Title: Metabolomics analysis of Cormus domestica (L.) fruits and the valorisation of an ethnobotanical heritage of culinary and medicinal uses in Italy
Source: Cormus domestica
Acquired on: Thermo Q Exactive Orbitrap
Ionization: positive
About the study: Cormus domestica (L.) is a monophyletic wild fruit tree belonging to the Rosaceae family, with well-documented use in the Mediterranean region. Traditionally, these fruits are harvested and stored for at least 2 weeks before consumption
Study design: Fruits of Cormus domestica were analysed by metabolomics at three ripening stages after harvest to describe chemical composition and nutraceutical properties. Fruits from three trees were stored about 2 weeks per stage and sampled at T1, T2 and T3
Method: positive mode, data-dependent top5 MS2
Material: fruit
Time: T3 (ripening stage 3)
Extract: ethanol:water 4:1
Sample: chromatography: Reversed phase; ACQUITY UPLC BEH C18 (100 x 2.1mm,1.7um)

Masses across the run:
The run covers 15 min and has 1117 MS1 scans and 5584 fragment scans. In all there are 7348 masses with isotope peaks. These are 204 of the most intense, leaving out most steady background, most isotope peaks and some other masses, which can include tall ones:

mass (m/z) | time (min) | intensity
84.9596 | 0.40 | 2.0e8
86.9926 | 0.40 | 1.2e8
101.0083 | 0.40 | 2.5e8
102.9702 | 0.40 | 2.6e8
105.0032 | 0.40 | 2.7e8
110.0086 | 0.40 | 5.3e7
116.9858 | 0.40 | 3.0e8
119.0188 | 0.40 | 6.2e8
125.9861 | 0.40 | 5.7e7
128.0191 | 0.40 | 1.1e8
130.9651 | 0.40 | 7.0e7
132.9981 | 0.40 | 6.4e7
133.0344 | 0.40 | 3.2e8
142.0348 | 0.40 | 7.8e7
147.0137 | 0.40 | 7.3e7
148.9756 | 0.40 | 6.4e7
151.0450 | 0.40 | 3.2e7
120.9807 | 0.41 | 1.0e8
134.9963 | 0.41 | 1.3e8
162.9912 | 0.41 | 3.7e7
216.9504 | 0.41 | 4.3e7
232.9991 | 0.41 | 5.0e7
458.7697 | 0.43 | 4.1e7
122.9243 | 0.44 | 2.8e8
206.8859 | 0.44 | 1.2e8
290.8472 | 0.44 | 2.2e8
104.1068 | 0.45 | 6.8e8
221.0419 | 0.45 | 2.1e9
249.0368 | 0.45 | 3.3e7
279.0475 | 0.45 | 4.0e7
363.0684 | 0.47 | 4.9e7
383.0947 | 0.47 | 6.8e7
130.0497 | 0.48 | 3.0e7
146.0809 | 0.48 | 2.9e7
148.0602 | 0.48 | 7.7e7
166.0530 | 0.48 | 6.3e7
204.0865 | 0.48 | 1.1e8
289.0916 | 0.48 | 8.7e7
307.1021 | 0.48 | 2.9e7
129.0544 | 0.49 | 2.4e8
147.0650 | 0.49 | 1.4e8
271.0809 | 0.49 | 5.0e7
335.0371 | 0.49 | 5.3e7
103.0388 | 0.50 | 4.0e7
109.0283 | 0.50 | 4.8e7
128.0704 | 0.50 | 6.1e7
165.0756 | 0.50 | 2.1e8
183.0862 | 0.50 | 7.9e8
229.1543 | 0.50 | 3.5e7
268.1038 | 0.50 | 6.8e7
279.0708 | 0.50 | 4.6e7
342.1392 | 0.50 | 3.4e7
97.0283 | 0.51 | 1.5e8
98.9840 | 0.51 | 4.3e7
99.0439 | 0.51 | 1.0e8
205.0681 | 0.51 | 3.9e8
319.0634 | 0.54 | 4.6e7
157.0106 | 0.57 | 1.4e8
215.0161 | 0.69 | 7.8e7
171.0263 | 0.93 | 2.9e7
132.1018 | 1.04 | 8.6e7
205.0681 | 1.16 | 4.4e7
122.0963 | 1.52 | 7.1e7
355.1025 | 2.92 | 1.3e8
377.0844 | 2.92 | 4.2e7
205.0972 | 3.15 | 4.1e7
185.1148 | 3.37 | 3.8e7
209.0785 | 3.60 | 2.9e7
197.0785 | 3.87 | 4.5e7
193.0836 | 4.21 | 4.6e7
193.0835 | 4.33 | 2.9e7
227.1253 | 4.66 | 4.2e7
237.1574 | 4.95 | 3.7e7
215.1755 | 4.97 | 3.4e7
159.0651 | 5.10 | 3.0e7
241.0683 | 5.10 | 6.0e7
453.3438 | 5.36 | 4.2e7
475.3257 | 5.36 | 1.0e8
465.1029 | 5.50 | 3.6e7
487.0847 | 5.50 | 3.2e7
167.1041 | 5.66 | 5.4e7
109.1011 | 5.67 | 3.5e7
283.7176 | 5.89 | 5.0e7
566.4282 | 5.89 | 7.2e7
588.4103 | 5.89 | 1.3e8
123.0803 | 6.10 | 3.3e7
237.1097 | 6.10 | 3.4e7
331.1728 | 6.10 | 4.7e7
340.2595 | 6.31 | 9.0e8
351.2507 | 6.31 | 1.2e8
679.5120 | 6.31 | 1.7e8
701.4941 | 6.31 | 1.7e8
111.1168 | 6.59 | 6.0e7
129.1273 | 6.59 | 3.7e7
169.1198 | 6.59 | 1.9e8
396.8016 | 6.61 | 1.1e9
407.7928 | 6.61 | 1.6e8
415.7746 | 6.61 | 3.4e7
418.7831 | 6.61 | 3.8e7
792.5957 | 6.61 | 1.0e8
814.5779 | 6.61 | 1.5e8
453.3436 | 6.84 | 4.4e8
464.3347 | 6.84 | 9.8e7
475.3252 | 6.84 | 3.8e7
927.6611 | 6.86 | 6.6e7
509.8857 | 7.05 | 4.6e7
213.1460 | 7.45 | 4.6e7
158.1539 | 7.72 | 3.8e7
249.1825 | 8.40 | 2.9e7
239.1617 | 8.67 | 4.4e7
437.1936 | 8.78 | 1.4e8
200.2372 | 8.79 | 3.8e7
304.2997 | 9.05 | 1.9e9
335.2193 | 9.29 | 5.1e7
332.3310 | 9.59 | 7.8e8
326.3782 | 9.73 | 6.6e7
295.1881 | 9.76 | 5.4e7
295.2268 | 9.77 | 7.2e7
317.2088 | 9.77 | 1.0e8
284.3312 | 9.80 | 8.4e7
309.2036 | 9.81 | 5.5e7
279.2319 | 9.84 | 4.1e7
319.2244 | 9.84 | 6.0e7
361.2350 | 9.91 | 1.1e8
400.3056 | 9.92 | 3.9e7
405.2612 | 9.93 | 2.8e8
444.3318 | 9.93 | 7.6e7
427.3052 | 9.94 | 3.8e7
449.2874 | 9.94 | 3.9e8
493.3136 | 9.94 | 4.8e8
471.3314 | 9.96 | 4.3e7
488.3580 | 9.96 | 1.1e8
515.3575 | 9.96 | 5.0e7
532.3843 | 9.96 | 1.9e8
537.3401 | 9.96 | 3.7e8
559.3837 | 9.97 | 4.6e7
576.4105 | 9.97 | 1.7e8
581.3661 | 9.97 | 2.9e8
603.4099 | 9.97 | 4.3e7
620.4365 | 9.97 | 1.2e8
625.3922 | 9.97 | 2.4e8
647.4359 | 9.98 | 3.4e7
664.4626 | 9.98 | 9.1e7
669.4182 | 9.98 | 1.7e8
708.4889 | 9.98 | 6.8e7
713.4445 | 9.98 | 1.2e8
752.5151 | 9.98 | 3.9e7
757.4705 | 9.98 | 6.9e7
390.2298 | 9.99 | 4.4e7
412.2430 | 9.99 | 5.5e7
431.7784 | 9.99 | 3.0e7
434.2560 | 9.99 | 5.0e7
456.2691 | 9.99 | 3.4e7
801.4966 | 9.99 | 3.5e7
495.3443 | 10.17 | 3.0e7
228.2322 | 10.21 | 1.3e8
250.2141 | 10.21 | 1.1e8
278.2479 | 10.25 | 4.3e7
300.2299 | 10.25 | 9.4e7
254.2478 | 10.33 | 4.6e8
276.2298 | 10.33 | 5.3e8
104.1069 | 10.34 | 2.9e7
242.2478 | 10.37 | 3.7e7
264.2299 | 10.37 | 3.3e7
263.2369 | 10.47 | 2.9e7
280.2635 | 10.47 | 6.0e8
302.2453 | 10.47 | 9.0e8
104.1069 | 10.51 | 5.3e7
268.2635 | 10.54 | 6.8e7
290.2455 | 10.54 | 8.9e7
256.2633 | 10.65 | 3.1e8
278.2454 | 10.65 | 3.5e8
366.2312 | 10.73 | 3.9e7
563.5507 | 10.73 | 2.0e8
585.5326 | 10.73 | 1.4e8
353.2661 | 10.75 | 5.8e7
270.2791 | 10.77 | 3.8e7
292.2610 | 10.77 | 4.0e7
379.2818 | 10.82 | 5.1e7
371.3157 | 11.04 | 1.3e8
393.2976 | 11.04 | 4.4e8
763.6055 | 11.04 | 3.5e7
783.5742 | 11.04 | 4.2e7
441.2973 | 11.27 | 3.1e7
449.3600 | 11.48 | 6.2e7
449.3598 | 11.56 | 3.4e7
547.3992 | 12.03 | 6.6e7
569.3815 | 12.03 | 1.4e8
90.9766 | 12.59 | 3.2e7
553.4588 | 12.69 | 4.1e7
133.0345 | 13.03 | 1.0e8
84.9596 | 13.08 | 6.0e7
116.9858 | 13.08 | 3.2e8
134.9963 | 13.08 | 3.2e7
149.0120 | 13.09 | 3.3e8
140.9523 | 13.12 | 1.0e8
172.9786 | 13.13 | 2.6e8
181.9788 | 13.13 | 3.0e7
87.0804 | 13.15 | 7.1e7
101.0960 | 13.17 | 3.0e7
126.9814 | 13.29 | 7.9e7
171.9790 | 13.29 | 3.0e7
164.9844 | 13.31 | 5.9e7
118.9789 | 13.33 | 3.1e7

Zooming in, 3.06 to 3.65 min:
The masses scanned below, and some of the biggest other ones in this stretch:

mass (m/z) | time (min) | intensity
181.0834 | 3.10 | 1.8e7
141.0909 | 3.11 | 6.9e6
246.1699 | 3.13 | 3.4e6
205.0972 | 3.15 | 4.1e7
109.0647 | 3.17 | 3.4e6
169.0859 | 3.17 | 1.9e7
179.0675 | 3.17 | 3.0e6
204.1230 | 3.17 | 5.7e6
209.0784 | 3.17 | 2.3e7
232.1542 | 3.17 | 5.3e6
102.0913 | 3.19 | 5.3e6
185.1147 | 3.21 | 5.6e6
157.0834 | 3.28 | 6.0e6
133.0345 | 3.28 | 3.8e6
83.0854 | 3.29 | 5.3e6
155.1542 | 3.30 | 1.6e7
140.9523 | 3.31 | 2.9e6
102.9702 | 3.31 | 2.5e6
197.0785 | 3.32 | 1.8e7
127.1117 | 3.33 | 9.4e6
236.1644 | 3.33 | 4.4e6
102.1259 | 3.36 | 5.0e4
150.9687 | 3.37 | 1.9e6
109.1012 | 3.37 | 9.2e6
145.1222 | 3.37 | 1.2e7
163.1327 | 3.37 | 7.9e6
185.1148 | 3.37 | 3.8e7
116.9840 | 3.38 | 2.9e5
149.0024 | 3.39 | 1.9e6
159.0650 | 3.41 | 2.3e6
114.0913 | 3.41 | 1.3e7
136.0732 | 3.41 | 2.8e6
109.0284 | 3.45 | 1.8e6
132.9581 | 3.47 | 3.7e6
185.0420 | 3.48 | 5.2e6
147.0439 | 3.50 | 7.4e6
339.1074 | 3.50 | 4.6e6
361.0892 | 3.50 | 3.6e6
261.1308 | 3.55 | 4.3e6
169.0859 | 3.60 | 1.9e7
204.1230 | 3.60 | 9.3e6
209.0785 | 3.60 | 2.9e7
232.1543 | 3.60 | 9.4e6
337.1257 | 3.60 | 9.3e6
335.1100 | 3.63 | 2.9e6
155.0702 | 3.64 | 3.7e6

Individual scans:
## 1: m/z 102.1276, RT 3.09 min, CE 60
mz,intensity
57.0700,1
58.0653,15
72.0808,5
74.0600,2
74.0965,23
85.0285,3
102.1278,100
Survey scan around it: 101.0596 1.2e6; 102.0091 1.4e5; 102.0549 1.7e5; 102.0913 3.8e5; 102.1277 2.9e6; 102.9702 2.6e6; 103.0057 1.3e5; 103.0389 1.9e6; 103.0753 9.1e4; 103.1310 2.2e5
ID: Tentatively Triethylamine, CCN(CC)CC (C6H15N, [M+H]+). (p = 0.63). Class: Organonitrogen compounds.
Fragment ions:
  57.0700 C4H9+ loss of C2H7N
  58.0653 C3H8N+ loss of C3H8
  72.0808 C4H10N+ loss of C2H6
  74.0965 C4H12N+ loss of C2H4
  102.1278 C6H16N+ (precursor)
Candidates for C6H15N [M+H]+, with the chance of each:
  Triethylamine, CCN(CC)CC: 0.63
  not listed: 0.37

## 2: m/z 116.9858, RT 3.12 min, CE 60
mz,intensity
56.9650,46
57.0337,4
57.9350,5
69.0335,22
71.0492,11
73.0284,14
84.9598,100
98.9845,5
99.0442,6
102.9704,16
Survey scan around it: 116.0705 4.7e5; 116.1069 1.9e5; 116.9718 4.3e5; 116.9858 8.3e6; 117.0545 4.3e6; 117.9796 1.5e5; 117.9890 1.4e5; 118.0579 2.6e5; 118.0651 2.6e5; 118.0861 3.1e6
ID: Reads as inorganic or metal-containing ion. (p = 0.80)

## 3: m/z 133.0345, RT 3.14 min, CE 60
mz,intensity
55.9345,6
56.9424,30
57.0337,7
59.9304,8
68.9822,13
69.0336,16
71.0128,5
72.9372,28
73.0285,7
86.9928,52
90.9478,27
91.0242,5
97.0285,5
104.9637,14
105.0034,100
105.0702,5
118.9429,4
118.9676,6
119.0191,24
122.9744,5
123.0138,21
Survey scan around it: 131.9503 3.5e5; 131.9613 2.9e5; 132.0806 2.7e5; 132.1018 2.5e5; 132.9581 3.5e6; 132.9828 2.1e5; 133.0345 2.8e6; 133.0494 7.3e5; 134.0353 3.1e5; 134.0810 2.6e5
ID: Reads as magnesium adduct ion (MgC3H9O4+). (p = 0.97) The spectrum may be mixed.

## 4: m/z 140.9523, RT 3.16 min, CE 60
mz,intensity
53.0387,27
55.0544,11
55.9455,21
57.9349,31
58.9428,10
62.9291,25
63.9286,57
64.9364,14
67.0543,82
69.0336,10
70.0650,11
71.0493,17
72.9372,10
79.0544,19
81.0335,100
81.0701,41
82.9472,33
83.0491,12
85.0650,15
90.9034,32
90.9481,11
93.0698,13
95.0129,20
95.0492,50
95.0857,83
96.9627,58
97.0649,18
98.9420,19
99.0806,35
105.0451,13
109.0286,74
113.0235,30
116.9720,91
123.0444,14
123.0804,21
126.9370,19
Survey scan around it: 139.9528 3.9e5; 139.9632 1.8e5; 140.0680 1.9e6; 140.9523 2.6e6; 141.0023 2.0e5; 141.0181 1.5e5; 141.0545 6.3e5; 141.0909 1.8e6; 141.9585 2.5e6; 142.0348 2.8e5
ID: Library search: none. Formula: undetermined. Mass differences fit CO2 to 96.9627. The spectrum may be mixed.

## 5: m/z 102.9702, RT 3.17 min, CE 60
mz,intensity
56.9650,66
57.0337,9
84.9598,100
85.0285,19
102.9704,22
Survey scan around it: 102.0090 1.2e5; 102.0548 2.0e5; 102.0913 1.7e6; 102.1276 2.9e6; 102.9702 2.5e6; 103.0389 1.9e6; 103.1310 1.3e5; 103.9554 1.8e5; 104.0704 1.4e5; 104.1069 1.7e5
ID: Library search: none. Formula: undetermined. Mass differences fit H2O to 84.9598, CH2O2 to 56.9650. The spectrum may be mixed.

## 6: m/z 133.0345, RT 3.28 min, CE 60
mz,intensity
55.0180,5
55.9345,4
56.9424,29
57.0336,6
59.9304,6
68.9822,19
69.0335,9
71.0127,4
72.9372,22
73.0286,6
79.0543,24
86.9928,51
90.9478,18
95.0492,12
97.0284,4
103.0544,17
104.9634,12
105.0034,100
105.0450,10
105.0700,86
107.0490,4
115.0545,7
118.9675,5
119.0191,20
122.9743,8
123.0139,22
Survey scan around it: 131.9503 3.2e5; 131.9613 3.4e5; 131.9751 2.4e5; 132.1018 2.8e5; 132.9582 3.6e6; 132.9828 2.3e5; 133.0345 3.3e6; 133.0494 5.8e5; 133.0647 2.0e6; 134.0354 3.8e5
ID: Reads as magnesium adduct ion (MgC3H9O4+). (p = 0.97) The spectrum may be mixed.

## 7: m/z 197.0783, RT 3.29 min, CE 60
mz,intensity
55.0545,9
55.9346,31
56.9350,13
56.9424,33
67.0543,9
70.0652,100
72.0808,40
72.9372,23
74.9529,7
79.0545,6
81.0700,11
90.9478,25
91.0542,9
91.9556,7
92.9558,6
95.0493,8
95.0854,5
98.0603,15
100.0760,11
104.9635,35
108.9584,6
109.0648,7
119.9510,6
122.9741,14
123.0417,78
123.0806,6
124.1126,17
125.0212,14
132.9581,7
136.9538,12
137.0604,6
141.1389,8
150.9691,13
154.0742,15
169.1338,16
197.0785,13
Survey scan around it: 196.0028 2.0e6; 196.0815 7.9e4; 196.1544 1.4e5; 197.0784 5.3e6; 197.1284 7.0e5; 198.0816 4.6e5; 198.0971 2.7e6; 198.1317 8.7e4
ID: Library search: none. Formula: undetermined. Small ions: 95.0854 C7H11+, 81.0700 C6H9+, 67.0543 C5H7+, 55.0545 C4H7+.

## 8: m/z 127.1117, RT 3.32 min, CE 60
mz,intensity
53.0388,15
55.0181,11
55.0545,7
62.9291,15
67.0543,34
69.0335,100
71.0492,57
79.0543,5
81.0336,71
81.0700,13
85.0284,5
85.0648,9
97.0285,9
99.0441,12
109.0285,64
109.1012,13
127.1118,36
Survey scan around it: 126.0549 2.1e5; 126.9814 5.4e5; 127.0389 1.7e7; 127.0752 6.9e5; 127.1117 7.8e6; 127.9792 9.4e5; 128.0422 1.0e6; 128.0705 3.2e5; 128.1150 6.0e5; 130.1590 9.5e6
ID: Likely formula C8H14O ([M+H]+, ion C8H15O+). (p = 0.84) The spectrum may be mixed.
Fragment ions:
  53.0388 C4H5+ loss of C4H10O
  55.0181 C3H3O+ loss of C5H12
  55.0545 C4H7+ loss of C4H8O
  67.0543 C5H7+ loss of C3H8O
  69.0335 C4H5O+ loss of C4H10
  71.0492 C4H7O+ loss of C4H8
  79.0543 C6H7+
  81.0700 C6H9+ loss of C2H6O
  85.0648 C5H9O+ loss of C3H6
  109.1012 C8H13+ loss of H2O
  127.1118 C8H15O+ (precursor)
Candidates for C8H14O [M+H]+, with the chance of each:
  Oct-1-en-3-one, C=CC(=O)CCCCC: 0.06
  2-Octen-4-one, CC=CC(=O)CCCC: 0.06
  not listed: 0.88

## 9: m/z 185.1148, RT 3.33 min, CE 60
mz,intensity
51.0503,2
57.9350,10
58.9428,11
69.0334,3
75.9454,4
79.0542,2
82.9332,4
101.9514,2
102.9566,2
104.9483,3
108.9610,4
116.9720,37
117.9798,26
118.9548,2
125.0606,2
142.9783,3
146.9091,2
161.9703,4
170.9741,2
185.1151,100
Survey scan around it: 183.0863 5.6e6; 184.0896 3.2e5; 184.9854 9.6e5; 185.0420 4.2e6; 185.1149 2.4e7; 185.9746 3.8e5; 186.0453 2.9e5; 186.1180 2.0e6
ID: Ion formula C8H18NaO3+; adduct and structure open. This ion alone may not settle the call.

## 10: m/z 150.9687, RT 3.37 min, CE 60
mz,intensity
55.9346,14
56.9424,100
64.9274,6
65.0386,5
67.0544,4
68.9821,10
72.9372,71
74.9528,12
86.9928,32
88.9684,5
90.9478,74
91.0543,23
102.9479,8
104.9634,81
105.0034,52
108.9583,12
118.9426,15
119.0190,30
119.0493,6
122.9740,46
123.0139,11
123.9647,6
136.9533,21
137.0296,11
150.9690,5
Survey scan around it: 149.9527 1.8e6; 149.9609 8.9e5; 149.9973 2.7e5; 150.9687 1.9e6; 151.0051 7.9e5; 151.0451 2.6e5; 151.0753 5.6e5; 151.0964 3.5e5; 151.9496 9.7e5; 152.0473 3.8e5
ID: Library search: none. Formula: undetermined. Mass differences fit CO to 122.9740, CH2O2 to 104.9634, C2H4O2 to 90.9478. The spectrum may be mixed.

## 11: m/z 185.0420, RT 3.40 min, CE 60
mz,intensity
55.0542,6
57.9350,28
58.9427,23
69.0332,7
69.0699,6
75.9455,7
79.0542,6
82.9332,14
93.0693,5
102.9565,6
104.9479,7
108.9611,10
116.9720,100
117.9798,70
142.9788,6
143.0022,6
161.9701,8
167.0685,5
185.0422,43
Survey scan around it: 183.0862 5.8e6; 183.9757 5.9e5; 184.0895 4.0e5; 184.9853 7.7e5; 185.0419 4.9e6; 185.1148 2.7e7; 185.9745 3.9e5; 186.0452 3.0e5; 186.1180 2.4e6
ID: Tentative composition C6H10NaO5+. A better scan would help confirm this. The spectrum may be mixed.

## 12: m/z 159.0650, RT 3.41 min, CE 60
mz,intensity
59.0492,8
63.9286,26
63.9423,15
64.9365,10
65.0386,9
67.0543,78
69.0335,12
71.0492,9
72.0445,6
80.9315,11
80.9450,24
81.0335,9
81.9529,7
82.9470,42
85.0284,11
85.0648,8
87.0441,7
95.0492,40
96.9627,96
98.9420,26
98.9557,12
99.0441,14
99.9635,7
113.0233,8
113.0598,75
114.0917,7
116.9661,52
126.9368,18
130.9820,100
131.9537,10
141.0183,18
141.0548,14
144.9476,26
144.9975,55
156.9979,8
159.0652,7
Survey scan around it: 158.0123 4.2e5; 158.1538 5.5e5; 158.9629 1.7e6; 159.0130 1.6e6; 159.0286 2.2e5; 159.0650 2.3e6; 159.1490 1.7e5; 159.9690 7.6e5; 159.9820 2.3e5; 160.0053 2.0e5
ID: Tentative composition C7H11O4+. Some main peaks are unassigned, so the spectrum may be mixed. The spectrum may be mixed.

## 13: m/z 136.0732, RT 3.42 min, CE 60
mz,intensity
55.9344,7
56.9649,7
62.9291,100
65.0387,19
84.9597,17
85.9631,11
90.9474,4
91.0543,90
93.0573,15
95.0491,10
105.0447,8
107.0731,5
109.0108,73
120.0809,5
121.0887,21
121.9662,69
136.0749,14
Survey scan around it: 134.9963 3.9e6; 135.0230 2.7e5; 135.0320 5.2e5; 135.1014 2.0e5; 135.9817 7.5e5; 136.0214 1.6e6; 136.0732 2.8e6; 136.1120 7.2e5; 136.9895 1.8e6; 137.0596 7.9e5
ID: Ion formula C6H11NNaO+; adduct and structure open. This ion alone may not settle the call. The spectrum may be mixed.

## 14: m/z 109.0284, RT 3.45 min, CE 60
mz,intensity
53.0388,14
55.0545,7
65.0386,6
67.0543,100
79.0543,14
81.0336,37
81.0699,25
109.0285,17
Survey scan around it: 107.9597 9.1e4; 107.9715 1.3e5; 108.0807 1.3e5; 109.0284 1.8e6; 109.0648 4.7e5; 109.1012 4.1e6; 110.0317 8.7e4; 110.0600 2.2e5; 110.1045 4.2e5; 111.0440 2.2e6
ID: Ion formula C6H5O2+; adduct and structure open. Some main peaks are unassigned, so the spectrum may be mixed. The spectrum may be mixed.

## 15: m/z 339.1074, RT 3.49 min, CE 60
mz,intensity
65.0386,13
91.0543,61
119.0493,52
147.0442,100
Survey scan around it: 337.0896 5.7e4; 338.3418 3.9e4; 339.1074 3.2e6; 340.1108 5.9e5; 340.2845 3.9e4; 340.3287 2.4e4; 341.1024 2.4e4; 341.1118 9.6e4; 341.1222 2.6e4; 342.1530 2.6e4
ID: [M+H]+ of C16H18O8; a weak lead is 4-P-Coumaroylquinic acid, O=C(C=Cc1ccc(O)cc1)OC1C(O)CC(O)(C(=O)O)CC1O or something close to it. (p = 0.56).
Fragment ions:
  65.0386 C5H5+
  91.0543 C7H7+
  119.0493 C8H7O+
  147.0442 C9H7O2+ loss of C7H12O6

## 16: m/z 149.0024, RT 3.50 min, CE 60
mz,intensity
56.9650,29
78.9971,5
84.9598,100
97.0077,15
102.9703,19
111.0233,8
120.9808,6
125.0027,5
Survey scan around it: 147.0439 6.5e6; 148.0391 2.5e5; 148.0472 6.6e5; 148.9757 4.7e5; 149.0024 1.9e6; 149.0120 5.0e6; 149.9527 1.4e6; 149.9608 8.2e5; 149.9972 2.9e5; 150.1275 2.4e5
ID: Reads as calcium adduct ion (CaC5H5N2O+). (p = 0.70) The spectrum may be mixed.

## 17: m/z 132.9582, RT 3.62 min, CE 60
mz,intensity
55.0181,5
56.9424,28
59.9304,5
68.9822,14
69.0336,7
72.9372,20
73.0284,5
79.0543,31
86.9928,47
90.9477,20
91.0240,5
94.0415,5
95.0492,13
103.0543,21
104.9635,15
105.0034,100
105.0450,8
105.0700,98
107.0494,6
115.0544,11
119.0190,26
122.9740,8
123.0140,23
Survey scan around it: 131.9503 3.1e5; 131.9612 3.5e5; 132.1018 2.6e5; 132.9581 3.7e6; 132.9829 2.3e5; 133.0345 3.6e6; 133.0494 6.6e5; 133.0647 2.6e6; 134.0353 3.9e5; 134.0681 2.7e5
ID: Reads as iron adduct ion (FeC2H5O3+). A better scan would help confirm this. (p = 0.95) The spectrum may be mixed.

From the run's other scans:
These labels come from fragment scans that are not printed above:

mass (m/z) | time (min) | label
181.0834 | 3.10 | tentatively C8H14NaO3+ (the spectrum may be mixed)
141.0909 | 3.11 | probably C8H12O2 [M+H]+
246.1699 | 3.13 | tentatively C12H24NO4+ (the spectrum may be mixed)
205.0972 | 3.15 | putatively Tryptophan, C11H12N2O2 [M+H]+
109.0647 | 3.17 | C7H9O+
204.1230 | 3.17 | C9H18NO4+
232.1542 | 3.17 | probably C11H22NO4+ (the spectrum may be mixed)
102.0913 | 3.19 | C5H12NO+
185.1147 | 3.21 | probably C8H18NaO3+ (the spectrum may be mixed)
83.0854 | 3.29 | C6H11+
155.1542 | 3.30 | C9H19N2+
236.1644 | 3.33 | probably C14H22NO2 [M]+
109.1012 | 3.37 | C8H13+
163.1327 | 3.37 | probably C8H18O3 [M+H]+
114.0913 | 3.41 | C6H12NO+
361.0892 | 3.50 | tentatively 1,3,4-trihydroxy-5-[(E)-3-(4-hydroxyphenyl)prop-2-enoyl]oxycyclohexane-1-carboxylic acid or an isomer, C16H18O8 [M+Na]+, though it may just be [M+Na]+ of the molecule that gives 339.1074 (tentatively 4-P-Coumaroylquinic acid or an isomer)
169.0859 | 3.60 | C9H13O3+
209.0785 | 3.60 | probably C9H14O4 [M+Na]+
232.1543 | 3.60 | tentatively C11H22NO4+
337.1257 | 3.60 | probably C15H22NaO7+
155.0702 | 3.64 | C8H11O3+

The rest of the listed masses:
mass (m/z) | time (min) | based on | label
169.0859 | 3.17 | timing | probably [M+H-H2O]+ of the molecule that gives 204.1230 (C9H14O4)
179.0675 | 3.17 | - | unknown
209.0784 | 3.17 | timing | probably [M+Na]+ of the molecule that gives 204.1230 (C9H14O4)
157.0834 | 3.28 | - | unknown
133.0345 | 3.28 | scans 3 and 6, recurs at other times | probably a magnesium adduct ion (perhaps background, or a peak's tail)
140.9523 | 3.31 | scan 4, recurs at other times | unknown (perhaps background, or a peak's tail)
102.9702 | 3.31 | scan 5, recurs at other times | unknown (perhaps background, or a peak's tail)
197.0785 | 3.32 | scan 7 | unknown
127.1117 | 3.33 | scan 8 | probably C8H14O [M+H]+ (the spectrum may be mixed)
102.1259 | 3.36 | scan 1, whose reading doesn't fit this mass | unknown
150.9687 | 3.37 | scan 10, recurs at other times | unknown (perhaps background, or a peak's tail)
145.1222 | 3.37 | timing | probably [M+H-H2O]+ of the molecule that gives 163.1327 (C8H18O3)
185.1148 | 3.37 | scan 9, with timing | probably [M+Na]+ of the molecule that gives 163.1327 (C8H18O3)
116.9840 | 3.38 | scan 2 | probably an inorganic or metal-containing ion
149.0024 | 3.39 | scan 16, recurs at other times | probably a calcium adduct ion (perhaps background, or a peak's tail)
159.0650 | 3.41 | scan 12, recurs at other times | tentatively C7H11O4+ (the spectrum may be mixed) (perhaps background, or a peak's tail)
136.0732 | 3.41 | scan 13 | probably C6H11NNaO+ (the spectrum may be mixed)
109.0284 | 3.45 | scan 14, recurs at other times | probably C6H5O2+ (the spectrum may be mixed) (perhaps background, or a peak's tail)
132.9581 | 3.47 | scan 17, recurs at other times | probably an iron adduct ion (perhaps background, or a peak's tail)
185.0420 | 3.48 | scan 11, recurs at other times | tentatively C6H10NaO5+ (the spectrum may be mixed) (perhaps background, or a peak's tail)
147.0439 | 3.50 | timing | probably an in-source fragment of the molecule that gives 339.1074 (tentatively 4-P-Coumaroylquinic acid or an isomer)
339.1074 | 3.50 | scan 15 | tentatively 4-P-Coumaroylquinic acid or an isomer, C16H18O8 [M+H]+
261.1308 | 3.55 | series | probably a PEG-type polymer or detergent, one of a series with steps of C2H4O
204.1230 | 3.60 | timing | probably [M+NH4]+ of the molecule that gives 209.0785 (C9H14O4)
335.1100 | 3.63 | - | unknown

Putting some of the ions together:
- At 3.17 min, 3 masses probably come from one molecule, C9H14O4: 204.1230 [M+NH4]+, 209.0784 [M+Na]+ and 169.0859 [M+H-H2O]+.
- At 3.37 min, 3 masses probably come from one molecule, C8H18O3: 163.1327 [M+H]+, 185.1148 [M+Na]+ and 145.1222 [M+H-H2O]+.
- At 3.50 min, 2 masses probably come from one molecule, tentatively 4-P-Coumaroylquinic acid or an isomer (C16H18O8): 339.1074 [M+H]+ and 147.0439 fragment.
- At 3.60 min, 2 masses probably come from one molecule, C9H14O4: 209.0785 [M+Na]+ and 204.1230 [M+NH4]+.